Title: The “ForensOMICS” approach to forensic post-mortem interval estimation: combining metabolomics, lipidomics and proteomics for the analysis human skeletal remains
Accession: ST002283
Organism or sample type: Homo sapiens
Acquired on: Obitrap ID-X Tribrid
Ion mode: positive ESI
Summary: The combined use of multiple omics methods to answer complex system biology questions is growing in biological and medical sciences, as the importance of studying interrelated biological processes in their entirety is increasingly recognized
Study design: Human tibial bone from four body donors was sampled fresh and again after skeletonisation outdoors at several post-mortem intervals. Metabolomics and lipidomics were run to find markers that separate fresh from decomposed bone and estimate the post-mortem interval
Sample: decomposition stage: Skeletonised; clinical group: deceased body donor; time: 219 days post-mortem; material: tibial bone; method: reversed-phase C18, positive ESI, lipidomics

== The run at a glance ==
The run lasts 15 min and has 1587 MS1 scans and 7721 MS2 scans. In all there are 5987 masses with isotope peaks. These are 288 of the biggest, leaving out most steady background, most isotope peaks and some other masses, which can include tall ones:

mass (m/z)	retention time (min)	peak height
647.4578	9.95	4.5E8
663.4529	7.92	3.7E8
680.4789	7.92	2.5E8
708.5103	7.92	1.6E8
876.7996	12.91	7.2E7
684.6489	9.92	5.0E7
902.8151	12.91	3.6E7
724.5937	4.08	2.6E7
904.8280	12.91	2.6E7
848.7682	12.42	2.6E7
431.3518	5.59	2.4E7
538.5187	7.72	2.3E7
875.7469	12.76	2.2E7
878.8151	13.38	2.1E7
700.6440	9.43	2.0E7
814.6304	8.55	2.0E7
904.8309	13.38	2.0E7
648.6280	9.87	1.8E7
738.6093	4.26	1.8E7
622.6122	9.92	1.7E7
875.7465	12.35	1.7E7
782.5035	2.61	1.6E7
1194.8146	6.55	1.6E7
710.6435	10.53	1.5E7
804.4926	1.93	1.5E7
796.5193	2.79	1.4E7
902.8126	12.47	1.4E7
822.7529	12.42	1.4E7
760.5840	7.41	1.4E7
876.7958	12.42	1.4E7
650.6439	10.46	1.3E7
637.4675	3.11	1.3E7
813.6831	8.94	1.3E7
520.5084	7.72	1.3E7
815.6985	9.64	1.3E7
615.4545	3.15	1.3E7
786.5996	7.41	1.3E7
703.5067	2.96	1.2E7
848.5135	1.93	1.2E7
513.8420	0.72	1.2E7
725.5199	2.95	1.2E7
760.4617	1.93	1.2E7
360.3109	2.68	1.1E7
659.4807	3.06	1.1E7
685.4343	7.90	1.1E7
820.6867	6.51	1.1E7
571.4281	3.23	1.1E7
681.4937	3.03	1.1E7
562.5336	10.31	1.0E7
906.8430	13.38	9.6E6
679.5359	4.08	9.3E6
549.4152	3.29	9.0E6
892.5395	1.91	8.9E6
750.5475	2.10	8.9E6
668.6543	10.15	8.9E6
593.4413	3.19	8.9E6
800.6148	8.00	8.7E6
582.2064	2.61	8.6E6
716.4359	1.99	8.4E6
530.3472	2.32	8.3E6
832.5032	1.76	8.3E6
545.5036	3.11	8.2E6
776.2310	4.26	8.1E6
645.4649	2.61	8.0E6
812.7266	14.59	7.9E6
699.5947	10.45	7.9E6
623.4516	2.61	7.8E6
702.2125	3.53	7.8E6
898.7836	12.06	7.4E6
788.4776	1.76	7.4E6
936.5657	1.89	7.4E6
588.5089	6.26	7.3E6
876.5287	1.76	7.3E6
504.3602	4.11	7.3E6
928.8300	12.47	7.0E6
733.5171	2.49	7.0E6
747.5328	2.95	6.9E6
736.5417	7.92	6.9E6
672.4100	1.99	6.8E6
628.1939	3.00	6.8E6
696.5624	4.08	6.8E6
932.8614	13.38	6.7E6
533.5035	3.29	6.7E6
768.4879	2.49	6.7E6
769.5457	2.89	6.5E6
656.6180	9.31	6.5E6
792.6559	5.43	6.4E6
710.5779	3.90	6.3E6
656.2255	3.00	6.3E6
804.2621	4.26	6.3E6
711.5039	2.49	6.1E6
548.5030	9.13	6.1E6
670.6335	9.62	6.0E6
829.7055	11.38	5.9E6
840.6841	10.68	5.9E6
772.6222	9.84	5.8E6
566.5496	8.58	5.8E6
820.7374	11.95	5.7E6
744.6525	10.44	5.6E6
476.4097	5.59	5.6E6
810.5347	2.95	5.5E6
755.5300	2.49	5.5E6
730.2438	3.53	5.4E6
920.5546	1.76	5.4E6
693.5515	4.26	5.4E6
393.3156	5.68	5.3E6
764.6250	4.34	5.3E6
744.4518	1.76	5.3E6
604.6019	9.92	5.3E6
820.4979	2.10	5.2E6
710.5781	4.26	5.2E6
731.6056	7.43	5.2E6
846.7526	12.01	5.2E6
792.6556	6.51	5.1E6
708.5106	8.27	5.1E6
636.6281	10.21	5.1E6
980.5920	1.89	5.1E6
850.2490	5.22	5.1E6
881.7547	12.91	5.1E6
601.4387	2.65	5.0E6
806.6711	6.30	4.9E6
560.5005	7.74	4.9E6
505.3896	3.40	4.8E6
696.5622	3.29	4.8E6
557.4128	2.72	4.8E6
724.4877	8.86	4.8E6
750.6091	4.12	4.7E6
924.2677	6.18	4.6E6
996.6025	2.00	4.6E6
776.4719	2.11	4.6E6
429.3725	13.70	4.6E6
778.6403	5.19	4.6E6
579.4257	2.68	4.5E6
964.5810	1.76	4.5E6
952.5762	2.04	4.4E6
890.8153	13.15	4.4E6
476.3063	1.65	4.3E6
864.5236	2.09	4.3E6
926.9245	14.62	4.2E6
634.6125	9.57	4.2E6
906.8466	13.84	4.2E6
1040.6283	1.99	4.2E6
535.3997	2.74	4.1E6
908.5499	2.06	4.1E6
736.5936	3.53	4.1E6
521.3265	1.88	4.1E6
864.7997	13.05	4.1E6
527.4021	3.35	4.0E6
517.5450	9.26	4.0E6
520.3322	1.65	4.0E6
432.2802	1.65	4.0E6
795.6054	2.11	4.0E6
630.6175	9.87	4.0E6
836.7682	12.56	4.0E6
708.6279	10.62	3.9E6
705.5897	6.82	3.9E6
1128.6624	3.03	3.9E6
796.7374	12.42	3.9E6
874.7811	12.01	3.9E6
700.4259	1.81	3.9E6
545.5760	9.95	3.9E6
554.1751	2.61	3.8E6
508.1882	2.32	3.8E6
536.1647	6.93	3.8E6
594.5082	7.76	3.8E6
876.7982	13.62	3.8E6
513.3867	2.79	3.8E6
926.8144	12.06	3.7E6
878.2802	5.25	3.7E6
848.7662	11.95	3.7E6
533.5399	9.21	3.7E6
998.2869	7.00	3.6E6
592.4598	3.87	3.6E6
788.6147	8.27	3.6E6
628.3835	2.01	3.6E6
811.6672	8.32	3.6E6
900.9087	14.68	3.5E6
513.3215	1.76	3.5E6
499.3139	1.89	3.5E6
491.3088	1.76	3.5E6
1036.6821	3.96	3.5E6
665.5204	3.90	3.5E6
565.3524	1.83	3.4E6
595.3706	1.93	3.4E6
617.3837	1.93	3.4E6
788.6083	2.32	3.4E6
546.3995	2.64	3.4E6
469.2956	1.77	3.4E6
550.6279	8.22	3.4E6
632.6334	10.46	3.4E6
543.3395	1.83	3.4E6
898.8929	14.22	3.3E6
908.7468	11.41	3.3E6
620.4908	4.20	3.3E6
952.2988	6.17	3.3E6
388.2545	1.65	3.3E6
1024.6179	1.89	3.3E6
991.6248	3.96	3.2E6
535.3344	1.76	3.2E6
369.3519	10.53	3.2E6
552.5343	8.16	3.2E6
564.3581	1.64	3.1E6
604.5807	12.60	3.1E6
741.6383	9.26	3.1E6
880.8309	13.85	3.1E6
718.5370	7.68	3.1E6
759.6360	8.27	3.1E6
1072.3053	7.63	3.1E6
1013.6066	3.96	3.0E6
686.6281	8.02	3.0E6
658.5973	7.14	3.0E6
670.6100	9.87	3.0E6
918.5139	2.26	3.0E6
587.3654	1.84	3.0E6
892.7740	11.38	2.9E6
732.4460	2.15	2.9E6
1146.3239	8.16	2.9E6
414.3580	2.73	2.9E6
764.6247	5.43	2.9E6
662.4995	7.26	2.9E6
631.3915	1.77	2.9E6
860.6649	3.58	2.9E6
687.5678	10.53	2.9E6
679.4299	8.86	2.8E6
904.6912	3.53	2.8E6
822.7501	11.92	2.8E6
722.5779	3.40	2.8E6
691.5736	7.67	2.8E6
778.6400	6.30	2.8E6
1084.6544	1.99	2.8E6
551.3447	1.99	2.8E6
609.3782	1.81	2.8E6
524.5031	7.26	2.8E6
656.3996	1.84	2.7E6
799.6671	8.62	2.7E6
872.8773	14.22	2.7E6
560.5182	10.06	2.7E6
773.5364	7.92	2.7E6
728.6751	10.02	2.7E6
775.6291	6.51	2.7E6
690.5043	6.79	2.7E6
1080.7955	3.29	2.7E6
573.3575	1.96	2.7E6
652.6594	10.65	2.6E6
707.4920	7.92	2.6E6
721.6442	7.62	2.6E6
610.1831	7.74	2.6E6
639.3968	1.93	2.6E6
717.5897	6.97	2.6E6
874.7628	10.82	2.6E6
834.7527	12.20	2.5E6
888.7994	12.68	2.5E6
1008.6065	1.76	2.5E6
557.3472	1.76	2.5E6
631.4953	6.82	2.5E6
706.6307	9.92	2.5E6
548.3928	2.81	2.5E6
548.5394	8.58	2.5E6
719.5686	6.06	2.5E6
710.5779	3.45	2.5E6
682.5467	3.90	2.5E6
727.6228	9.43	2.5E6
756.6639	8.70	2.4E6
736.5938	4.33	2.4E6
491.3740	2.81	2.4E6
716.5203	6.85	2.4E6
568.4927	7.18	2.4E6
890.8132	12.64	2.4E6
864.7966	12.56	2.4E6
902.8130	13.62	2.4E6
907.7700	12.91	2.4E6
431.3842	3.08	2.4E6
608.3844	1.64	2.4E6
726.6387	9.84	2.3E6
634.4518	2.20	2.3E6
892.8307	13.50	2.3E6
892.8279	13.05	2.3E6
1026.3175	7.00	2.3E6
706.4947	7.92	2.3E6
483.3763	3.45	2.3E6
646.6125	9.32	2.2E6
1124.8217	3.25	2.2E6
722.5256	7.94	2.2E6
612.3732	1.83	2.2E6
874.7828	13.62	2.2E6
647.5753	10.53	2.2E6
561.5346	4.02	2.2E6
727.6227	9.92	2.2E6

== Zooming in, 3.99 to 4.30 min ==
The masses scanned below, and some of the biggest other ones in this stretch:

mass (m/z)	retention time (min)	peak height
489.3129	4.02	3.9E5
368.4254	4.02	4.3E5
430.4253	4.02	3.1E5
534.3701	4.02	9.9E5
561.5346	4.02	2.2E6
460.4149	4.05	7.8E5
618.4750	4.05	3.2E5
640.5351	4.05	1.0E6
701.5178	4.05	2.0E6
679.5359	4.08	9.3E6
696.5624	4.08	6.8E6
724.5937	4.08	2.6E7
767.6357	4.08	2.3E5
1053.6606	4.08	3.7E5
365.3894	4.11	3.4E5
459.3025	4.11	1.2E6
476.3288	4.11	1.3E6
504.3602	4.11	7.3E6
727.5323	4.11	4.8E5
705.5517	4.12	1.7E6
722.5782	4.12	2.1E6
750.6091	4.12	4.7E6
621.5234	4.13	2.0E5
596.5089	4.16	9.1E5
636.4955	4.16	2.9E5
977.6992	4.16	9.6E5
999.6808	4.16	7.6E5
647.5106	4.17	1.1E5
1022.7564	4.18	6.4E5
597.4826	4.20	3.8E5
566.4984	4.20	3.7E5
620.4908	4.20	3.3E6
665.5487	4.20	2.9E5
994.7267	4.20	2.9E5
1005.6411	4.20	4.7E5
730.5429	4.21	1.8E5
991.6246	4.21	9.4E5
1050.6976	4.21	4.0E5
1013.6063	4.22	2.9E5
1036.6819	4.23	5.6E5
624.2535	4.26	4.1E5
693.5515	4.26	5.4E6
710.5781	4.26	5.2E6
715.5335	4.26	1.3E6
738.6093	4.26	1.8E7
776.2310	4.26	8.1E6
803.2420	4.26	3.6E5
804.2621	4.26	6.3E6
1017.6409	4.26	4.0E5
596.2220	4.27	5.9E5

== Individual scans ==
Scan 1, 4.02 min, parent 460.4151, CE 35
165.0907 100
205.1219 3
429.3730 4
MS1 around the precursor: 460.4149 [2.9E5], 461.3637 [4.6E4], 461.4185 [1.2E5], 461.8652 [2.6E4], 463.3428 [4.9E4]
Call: Best ion formula, uncertain: C30H54NO2+. Estimated probability 0.64. Likely class: Prenol lipids.
Peaks: 165.0907 C10H13O2+

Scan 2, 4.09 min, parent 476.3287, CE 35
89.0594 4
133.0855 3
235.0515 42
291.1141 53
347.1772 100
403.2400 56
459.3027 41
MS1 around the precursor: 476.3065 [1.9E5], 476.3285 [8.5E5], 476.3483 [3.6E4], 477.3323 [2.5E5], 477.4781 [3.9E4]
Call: [M+NH4]+ of C28H43O3P; best candidate, uncertain: bis(2,4-ditert-butylphenyl) hydrogen phosphite, CC(C)(C)c1ccc(OP(O)Oc2ccc(C(C)(C)C)cc2C(C)(C)C)c(C(C)(C)C)c1. Estimated probability 0.56. Likely class: Benzene and substituted derivatives.
Peaks: 235.0515 C12H12O3P+; 291.1141 C16H20O3P+; 347.1772 C20H28O3P+; 403.2400 C24H36O3P+; 459.3027 C28H44O3P+
Possible structures for C28H43O3P [M+NH4]+ (probability): bis(2,4-ditert-butylphenyl) hydrogen phosphite, CC(C)(C)c1ccc(OP(O)Oc2ccc(C(C)(C)C)cc2C(C)(C)C)c(C(C)(C)C)c1 56%; not listed 44%

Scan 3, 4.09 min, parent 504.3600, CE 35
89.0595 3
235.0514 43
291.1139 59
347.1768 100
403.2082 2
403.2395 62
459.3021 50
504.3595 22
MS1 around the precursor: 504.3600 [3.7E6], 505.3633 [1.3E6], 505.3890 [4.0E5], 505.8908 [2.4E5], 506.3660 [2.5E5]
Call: Mass differences fit C2H7N to 459.3021. Ranked ion formulas (unconfirmed): C30H51NO3P+ 0.10. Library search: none.

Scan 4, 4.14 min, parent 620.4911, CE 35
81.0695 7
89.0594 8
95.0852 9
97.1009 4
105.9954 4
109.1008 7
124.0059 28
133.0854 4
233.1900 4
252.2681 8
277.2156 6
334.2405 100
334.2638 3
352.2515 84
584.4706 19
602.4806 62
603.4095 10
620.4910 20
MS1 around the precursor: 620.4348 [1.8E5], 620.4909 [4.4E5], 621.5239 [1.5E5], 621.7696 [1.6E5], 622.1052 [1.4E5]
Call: Ion C34H70NO6S+, likely [M+H]+ of C34H69NO6S; structure open. Estimated probability 0.92. Likely class: Fatty Acyls.
Peaks: 81.0695 C6H9+; 95.0852 C7H11+; 97.1009 C7H13+; 109.1008 C8H13+; 124.0059 C2H6NO3S+; 252.2681 C17H34N+; 277.2156 C18H29O2+; 334.2405 C17H36NO3S+; 352.2515 C17H38NO4S+; 584.4706 C34H66NO4S+; 602.4806 C34H68NO5S+; 620.4910 precursor
Possible structures for C34H69NO6S [M+H]+ (probability): Sulfobacin A, CC(C)CCCCCCCCCCCC(O)CC(=O)NC(CS(=O)(=O)O)C(O)CCCCCCCCCCCC(C)C 54%; CCCCCCCCCCCCCCCC(O)C(=O)NC(CS(=O)(=O)O)C(O)CCCCCCCCCCCCCC 9%; not listed 37%

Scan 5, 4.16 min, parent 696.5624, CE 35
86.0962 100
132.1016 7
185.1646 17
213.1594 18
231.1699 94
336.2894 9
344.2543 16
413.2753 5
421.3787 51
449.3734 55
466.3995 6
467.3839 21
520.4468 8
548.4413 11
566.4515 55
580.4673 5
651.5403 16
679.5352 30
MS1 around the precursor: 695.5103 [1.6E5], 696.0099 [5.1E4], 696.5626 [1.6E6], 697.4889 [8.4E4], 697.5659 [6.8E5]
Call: Ion C38H74N5O6+, likely [M+NH4]+ of C38H70N4O6; structure open. Estimated probability 0.90.
Peaks: 86.0962 C5H12N+; 132.1016 C6H14NO2+; 185.1646 C10H21N2O+; 213.1594 C11H21N2O2+; 231.1699 C11H23N2O3+; 336.2894 C21H38NO2+; 344.2543 C17H34N3O4+; 413.2753 C20H37N4O5+; 421.3787 C26H49N2O2+; 449.3734 C27H49N2O3+; 466.3995 C27H52N3O3+; 467.3839 C27H51N2O4+; 520.4468 C31H58N3O3+; 548.4413 C32H58N3O4+; 566.4515 C32H60N3O5+; 580.4673 C33H62N3O5+; 651.5403 C37H71N4O5+; 679.5352 C38H71N4O6+

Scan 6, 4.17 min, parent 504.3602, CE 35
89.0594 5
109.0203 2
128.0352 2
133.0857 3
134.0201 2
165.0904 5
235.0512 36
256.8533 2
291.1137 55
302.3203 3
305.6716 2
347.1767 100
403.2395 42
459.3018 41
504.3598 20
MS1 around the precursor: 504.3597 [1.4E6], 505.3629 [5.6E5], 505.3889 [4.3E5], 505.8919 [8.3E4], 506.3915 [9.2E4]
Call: Mass differences fit C2H7N to 459.3018. Ranked ion formulas (unconfirmed): C30H51NO3P+ 0.10. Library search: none.

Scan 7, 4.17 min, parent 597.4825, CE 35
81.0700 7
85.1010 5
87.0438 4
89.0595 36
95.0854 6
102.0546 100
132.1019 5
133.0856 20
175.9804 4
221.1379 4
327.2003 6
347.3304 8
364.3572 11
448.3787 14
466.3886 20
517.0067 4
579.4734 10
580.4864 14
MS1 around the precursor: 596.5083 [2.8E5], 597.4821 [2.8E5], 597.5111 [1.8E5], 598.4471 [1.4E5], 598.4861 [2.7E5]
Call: Low-mass fragments fit 102.0546 C4H8NO2+, 95.0854 C7H11+, 89.0595 C4H9O2+, 85.1010 C6H13+, 81.0700 C6H9+. Often a marker: 89.0595 (polyethylene glycol unit); isomers are possible. No formula scored well. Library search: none. The spectrum may be mixed.

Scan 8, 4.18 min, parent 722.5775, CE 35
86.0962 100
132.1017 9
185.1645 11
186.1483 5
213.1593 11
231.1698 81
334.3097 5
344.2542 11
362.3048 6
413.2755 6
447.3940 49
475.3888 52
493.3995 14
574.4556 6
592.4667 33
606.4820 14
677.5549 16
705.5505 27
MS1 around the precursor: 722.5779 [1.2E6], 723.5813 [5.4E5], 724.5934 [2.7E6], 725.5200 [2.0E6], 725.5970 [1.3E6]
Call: Ion C40H76N5O6+, likely [M+NH4]+ of C40H72N4O6; structure open. Estimated probability 0.73.
Peaks: 86.0962 C5H12N+; 132.1017 C6H14NO2+; 185.1645 C10H21N2O+; 186.1483 C10H20NO2+; 213.1593 C11H21N2O2+; 231.1698 C11H23N2O3+; 334.3097 C22H40NO+; 344.2542 C17H34N3O4+; 362.3048 C23H40NO2+; 413.2755 C20H37N4O5+; 447.3940 C28H51N2O2+; 475.3888 C29H51N2O3+; 493.3995 C29H53N2O4+; 574.4556 C34H60N3O4+; 592.4667 C34H62N3O5+; 606.4820 C35H64N3O5+; 677.5549 C39H73N4O5+; 705.5505 C40H73N4O6+

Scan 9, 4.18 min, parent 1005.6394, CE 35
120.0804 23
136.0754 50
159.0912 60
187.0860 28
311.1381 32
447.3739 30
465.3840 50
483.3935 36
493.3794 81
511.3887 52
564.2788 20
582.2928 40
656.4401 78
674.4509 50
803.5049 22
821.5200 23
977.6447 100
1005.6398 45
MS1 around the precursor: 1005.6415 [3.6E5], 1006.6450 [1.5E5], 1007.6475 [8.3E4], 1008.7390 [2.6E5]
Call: Mass differences fit CO to 977.6447. Low-mass fragments fit 159.0912 C10H11N2+, 136.0754 C8H10NO+, 120.0804 C8H10N+. Often a marker: 159.0912 (tryptophan immonium), 136.0754 (tyrosine immonium), 120.0804 (phenylalanine immonium); isomers are possible. No formula scored well. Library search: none.

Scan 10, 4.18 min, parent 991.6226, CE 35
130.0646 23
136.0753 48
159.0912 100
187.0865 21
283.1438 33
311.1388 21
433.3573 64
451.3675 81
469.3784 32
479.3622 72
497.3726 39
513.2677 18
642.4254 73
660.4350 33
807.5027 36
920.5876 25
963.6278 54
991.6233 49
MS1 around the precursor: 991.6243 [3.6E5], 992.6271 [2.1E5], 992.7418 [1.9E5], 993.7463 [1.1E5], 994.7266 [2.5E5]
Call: Best ion formula, uncertain: C58H83N6O8+. Estimated probability 0.50.
Peaks: 130.0646 C9H8N+; 136.0753 C8H10NO+; 159.0912 C10H11N2+; 187.0865 C11H11N2O+; 283.1438 C17H19N2O2+; 311.1388 C18H19N2O3+; 433.3573 C30H45N2+; 451.3675 C30H47N2O+; 469.3784 C30H49N2O2+; 479.3622 C31H47N2O2+; 497.3726 C31H49N2O3+; 513.2677 C27H37N4O6+; 642.4254 C40H56N3O4+; 660.4350 C40H58N3O5+; 807.5027 C49H67N4O6+; 920.5876 C55H78N5O7+; 963.6278 C57H83N6O7+; 991.6233 precursor

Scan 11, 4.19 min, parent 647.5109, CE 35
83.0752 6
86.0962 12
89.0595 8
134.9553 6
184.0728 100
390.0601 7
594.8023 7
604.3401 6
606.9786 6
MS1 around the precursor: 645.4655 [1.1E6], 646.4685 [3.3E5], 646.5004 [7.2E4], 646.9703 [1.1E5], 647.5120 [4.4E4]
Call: Ion C35H72N2O6P+, likely [M+H]+ of C35H71N2O6P; structure open. Estimated probability 0.96. Likely class: Sphingolipids.
Peaks: 86.0962 C5H12N+; 184.0728 C5H15NO4P+

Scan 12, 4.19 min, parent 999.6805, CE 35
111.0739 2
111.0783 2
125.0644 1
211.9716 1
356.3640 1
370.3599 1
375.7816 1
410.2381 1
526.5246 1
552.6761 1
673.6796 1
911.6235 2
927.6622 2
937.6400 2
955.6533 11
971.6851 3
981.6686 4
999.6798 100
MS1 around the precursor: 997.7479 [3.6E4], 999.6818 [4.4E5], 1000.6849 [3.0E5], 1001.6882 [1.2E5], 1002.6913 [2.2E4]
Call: Mass differences fit H2O to 981.6686, CO to 971.6851. No formula scored well. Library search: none.

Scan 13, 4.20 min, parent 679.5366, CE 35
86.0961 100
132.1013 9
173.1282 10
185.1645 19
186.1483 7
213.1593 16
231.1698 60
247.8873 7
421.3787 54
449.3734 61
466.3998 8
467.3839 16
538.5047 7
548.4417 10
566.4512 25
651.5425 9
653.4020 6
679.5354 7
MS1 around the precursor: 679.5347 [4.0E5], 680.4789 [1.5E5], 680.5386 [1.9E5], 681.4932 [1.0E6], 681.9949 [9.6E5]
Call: Appears at about the same time as scan 5, and together they fit one molecule, C38H70N4O6, as [M+NH4]+ there and [M+H]+ here. That would make the ion C38H71N4O6+.
Peaks: 86.0961 C5H12N+; 132.1013 C6H14NO2+; 173.1282 C8H17N2O2+; 185.1645 C10H21N2O+; 186.1483 C10H20NO2+; 213.1593 C11H21N2O2+; 231.1698 C11H23N2O3+; 421.3787 C26H49N2O2+; 449.3734 C27H49N2O3+; 466.3998 C27H52N3O3+; 467.3839 C27H51N2O4+; 548.4417 C32H58N3O4+; 566.4512 C32H60N3O5+; 651.5425 C37H71N4O5+; 679.5354 precursor

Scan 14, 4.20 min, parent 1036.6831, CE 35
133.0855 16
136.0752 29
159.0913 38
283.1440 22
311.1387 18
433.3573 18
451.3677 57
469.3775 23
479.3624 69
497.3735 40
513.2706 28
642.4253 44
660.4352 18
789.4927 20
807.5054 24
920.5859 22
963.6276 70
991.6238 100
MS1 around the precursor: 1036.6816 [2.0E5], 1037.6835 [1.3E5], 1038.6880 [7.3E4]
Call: Mass differences fit C2H7N to 991.6238. Low-mass fragments fit 159.0913 C10H11N2+, 136.0752 C8H10NO+. Often a marker: 159.0913 (tryptophan immonium), 136.0752 (tyrosine immonium); isomers are possible. No formula scored well. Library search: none.

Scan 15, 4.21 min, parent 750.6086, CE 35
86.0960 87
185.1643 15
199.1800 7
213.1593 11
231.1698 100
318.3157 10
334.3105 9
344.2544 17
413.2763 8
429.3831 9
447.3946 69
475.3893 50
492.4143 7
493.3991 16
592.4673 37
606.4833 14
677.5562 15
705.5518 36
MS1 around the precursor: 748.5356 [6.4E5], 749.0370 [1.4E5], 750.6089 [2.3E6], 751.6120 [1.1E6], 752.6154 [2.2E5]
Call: Mass differences fit C2H7N to 705.5518. Low-mass fragments fit 86.0960 C5H12N+. Often a marker: 86.0960 (leucine or isoleucine immonium); isomers are possible. No formula scored well. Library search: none.

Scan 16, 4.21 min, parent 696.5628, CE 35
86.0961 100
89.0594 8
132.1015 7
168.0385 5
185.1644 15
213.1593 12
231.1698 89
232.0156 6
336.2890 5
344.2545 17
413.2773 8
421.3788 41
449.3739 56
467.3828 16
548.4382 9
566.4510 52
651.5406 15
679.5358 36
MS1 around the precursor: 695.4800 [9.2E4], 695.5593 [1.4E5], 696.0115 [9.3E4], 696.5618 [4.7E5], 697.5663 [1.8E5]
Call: Ion C38H74N5O6+, likely [M+NH4]+ of C38H70N4O6; structure open. Estimated probability 0.91.
Peaks: 86.0961 C5H12N+; 132.1015 C6H14NO2+; 185.1644 C10H21N2O+; 213.1593 C11H21N2O2+; 231.1698 C11H23N2O3+; 336.2890 C21H38NO2+; 421.3788 C26H49N2O2+; 449.3739 C27H49N2O3+; 467.3828 C27H51N2O4+; 548.4382 C27H58N5O6+; 566.4510 C32H60N3O5+; 651.5406 C37H71N4O5+; 679.5358 C38H71N4O6+

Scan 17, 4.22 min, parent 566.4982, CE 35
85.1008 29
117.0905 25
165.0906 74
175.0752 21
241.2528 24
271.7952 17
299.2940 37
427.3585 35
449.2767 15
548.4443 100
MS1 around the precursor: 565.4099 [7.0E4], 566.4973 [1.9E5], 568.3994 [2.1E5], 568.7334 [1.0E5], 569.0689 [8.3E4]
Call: Ion C31H68NO7+, likely [M+NH4]+ of C31H64O7; structure open. This scan alone may not settle the call. Estimated probability 0.82.
Peaks: 85.1008 C6H13+; 117.0905 C6H13O2+; 165.0906 C10H13O2+; 241.2528 C16H33O+; 299.2940 C19H39O2+

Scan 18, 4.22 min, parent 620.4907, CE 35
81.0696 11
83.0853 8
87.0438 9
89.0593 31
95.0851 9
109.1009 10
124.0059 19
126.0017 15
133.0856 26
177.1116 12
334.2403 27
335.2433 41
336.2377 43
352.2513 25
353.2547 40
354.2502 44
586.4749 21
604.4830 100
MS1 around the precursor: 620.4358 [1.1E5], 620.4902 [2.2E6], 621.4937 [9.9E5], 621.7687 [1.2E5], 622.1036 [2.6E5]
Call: Ion C34H70NO6S+, likely [M+H]+ of C34H69NO6S; structure open. Estimated probability 0.90. Likely class: Fatty Acyls. This scan alone may not settle the call.
Peaks: 81.0696 C6H9+; 83.0853 C6H11+; 87.0438 C4H7O2+; 95.0851 C7H11+; 109.1009 C8H13+; 124.0059 C2H6NO3S+; 334.2403 C17H36NO3S+; 335.2433 C20H33NO3+•; 336.2377 C16H34NO6+; 352.2513 C17H38NO4S+
Possible structures for C34H69NO6S [M+H]+ (probability): Sulfobacin A, CC(C)CCCCCCCCCCCC(O)CC(=O)NC(CS(=O)(=O)O)C(O)CCCCCCCCCCCC(C)C 44%; CCCCCCCCCCCCCCCC(O)C(=O)NC(CS(=O)(=O)O)C(O)CCCCCCCCCCCCCC 7%; not listed 49%

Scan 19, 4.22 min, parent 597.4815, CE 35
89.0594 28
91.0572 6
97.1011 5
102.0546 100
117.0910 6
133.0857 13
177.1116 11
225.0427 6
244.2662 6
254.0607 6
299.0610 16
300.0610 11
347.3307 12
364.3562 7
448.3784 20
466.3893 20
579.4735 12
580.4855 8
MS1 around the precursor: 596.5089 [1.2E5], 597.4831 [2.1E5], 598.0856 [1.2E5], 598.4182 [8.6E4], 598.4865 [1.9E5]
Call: Low-mass fragments fit 117.0910 C6H13O2+, 102.0546 C4H8NO2+, 97.1011 C7H13+, 89.0594 C4H9O2+. Often a marker: 89.0594 (polyethylene glycol unit); isomers are possible. No formula scored well. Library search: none. The spectrum may be mixed.

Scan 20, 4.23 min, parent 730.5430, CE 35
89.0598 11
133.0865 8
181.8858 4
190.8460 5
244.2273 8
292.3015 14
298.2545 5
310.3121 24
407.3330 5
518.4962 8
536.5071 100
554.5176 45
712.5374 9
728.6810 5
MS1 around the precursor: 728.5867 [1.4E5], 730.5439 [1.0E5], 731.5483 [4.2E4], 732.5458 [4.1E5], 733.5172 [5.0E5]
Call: Ion formula C38H77NNaO10+; adduct and structure open. Another ion of the same compound would help confirm this.

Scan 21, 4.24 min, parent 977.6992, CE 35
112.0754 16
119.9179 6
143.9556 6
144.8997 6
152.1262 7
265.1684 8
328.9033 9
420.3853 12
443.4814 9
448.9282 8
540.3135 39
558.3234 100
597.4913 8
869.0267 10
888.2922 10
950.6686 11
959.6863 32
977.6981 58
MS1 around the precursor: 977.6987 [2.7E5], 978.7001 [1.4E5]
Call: Mass differences fit H2O to 959.6863. Low-mass fragments fit 112.0754 C6H10NO+. No formula scored well. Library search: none.

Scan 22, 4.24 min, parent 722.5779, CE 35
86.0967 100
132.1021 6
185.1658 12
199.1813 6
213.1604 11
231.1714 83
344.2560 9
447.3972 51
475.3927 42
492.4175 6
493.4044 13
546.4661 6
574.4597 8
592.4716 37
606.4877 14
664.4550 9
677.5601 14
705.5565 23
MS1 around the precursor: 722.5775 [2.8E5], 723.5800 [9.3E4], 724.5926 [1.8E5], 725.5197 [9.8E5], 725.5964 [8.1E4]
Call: Ion C40H76N5O6+, likely [M+NH4]+ of C40H72N4O6; structure open. Estimated probability 0.73.
Peaks: 86.0967 C5H12N+; 132.1021 C6H14NO2+; 231.1714 C14H21N3+•; 546.4661 C38H60NO+

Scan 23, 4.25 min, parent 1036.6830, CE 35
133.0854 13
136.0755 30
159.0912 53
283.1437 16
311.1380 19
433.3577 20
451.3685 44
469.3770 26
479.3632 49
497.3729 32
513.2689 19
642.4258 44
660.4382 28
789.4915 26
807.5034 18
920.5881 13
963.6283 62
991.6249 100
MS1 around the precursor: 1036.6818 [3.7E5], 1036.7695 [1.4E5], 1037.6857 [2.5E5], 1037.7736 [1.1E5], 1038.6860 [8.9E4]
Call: Mass differences fit C2H7N to 991.6249. Low-mass fragments fit 159.0912 C10H11N2+, 136.0755 C8H10NO+. Often a marker: 159.0912 (tryptophan immonium), 136.0755 (tyrosine immonium); isomers are possible. No formula scored well. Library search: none.

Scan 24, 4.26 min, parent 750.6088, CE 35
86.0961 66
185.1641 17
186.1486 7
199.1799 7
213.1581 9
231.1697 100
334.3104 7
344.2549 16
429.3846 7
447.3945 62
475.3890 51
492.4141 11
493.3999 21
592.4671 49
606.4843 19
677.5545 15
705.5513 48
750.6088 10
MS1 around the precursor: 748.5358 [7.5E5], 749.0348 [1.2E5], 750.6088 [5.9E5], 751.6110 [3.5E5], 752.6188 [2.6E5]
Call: Mass differences fit C2H7N to 705.5513. Low-mass fragments fit 86.0961 C5H12N+. Often a marker: 86.0961 (leucine or isoleucine immonium); isomers are possible. No formula scored well. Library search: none.

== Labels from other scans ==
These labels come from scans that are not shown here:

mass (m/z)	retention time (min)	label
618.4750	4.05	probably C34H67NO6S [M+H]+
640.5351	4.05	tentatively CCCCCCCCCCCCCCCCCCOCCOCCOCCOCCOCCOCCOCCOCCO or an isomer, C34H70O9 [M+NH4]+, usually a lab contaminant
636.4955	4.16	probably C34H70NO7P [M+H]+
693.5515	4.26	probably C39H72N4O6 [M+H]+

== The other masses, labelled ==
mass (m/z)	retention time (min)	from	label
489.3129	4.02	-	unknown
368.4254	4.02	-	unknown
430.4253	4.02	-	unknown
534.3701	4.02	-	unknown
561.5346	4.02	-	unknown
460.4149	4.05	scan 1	tentatively C30H54NO2+
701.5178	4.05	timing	probably [M+Na]+ of the molecule that gives 696.5624 (C38H70N4O6)
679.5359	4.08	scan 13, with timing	probably [M+H]+ of the molecule that gives 696.5624 (C38H70N4O6)
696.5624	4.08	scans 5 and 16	probably C38H70N4O6 [M+NH4]+
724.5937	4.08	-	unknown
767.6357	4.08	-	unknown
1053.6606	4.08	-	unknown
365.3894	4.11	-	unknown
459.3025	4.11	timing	probably [M+H]+ of the molecule that gives 476.3288 (C28H43O3P), usually a lab contaminant
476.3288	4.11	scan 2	tentatively bis(2,4-ditert-butylphenyl) hydrogen phosphite, C28H43O3P [M+NH4]+, usually a lab contaminant
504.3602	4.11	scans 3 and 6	unknown
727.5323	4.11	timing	probably [M+Na]+ of the molecule that gives 722.5782 (C40H72N4O6)
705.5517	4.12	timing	probably [M+H]+ of the molecule that gives 722.5782 (C40H72N4O6)
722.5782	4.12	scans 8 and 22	probably C40H72N4O6 [M+NH4]+
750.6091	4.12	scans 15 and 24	unknown
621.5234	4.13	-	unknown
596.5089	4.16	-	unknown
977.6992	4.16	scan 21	unknown
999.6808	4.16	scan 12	unknown
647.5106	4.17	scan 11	probably C35H71N2O6P [M+H]+
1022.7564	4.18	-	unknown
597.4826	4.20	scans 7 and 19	unknown
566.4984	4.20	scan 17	probably C31H64O7 [M+NH4]+
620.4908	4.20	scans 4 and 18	probably C34H69NO6S [M+H]+
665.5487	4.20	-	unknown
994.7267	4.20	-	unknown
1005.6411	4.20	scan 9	unknown
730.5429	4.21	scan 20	probably C38H77NNaO10+
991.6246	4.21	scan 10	tentatively C58H83N6O8+
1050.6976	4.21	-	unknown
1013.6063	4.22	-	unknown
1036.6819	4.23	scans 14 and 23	unknown
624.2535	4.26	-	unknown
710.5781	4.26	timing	probably [M+NH4]+ of the molecule that gives 693.5515 (C39H72N4O6)
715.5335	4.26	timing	probably [M+Na]+ of the molecule that gives 693.5515 (C39H72N4O6)
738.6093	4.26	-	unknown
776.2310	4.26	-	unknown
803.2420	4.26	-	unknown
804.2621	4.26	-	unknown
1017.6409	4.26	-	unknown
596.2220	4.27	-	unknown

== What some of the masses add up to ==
- At 4.08 min, 3 masses probably come from one molecule, C38H70N4O6: 696.5624 [M+NH4]+, 679.5359 [M+H]+ and 701.5178 [M+Na]+.
- At 4.11 min, 2 masses probably come from one molecule, tentatively bis(2,4-ditert-butylphenyl) hydrogen phosphite (C28H43O3P), usually a lab contaminant: 476.3288 [M+NH4]+ and 459.3025 [M+H]+.
- At 4.12 min, 3 masses probably come from one molecule, C40H72N4O6: 722.5782 [M+NH4]+, 705.5517 [M+H]+ and 727.5323 [M+Na]+.
- At 4.26 min, 3 masses probably come from one molecule, C39H72N4O6: 693.5515 [M+H]+, 715.5335 [M+Na]+ and 710.5781 [M+NH4]+.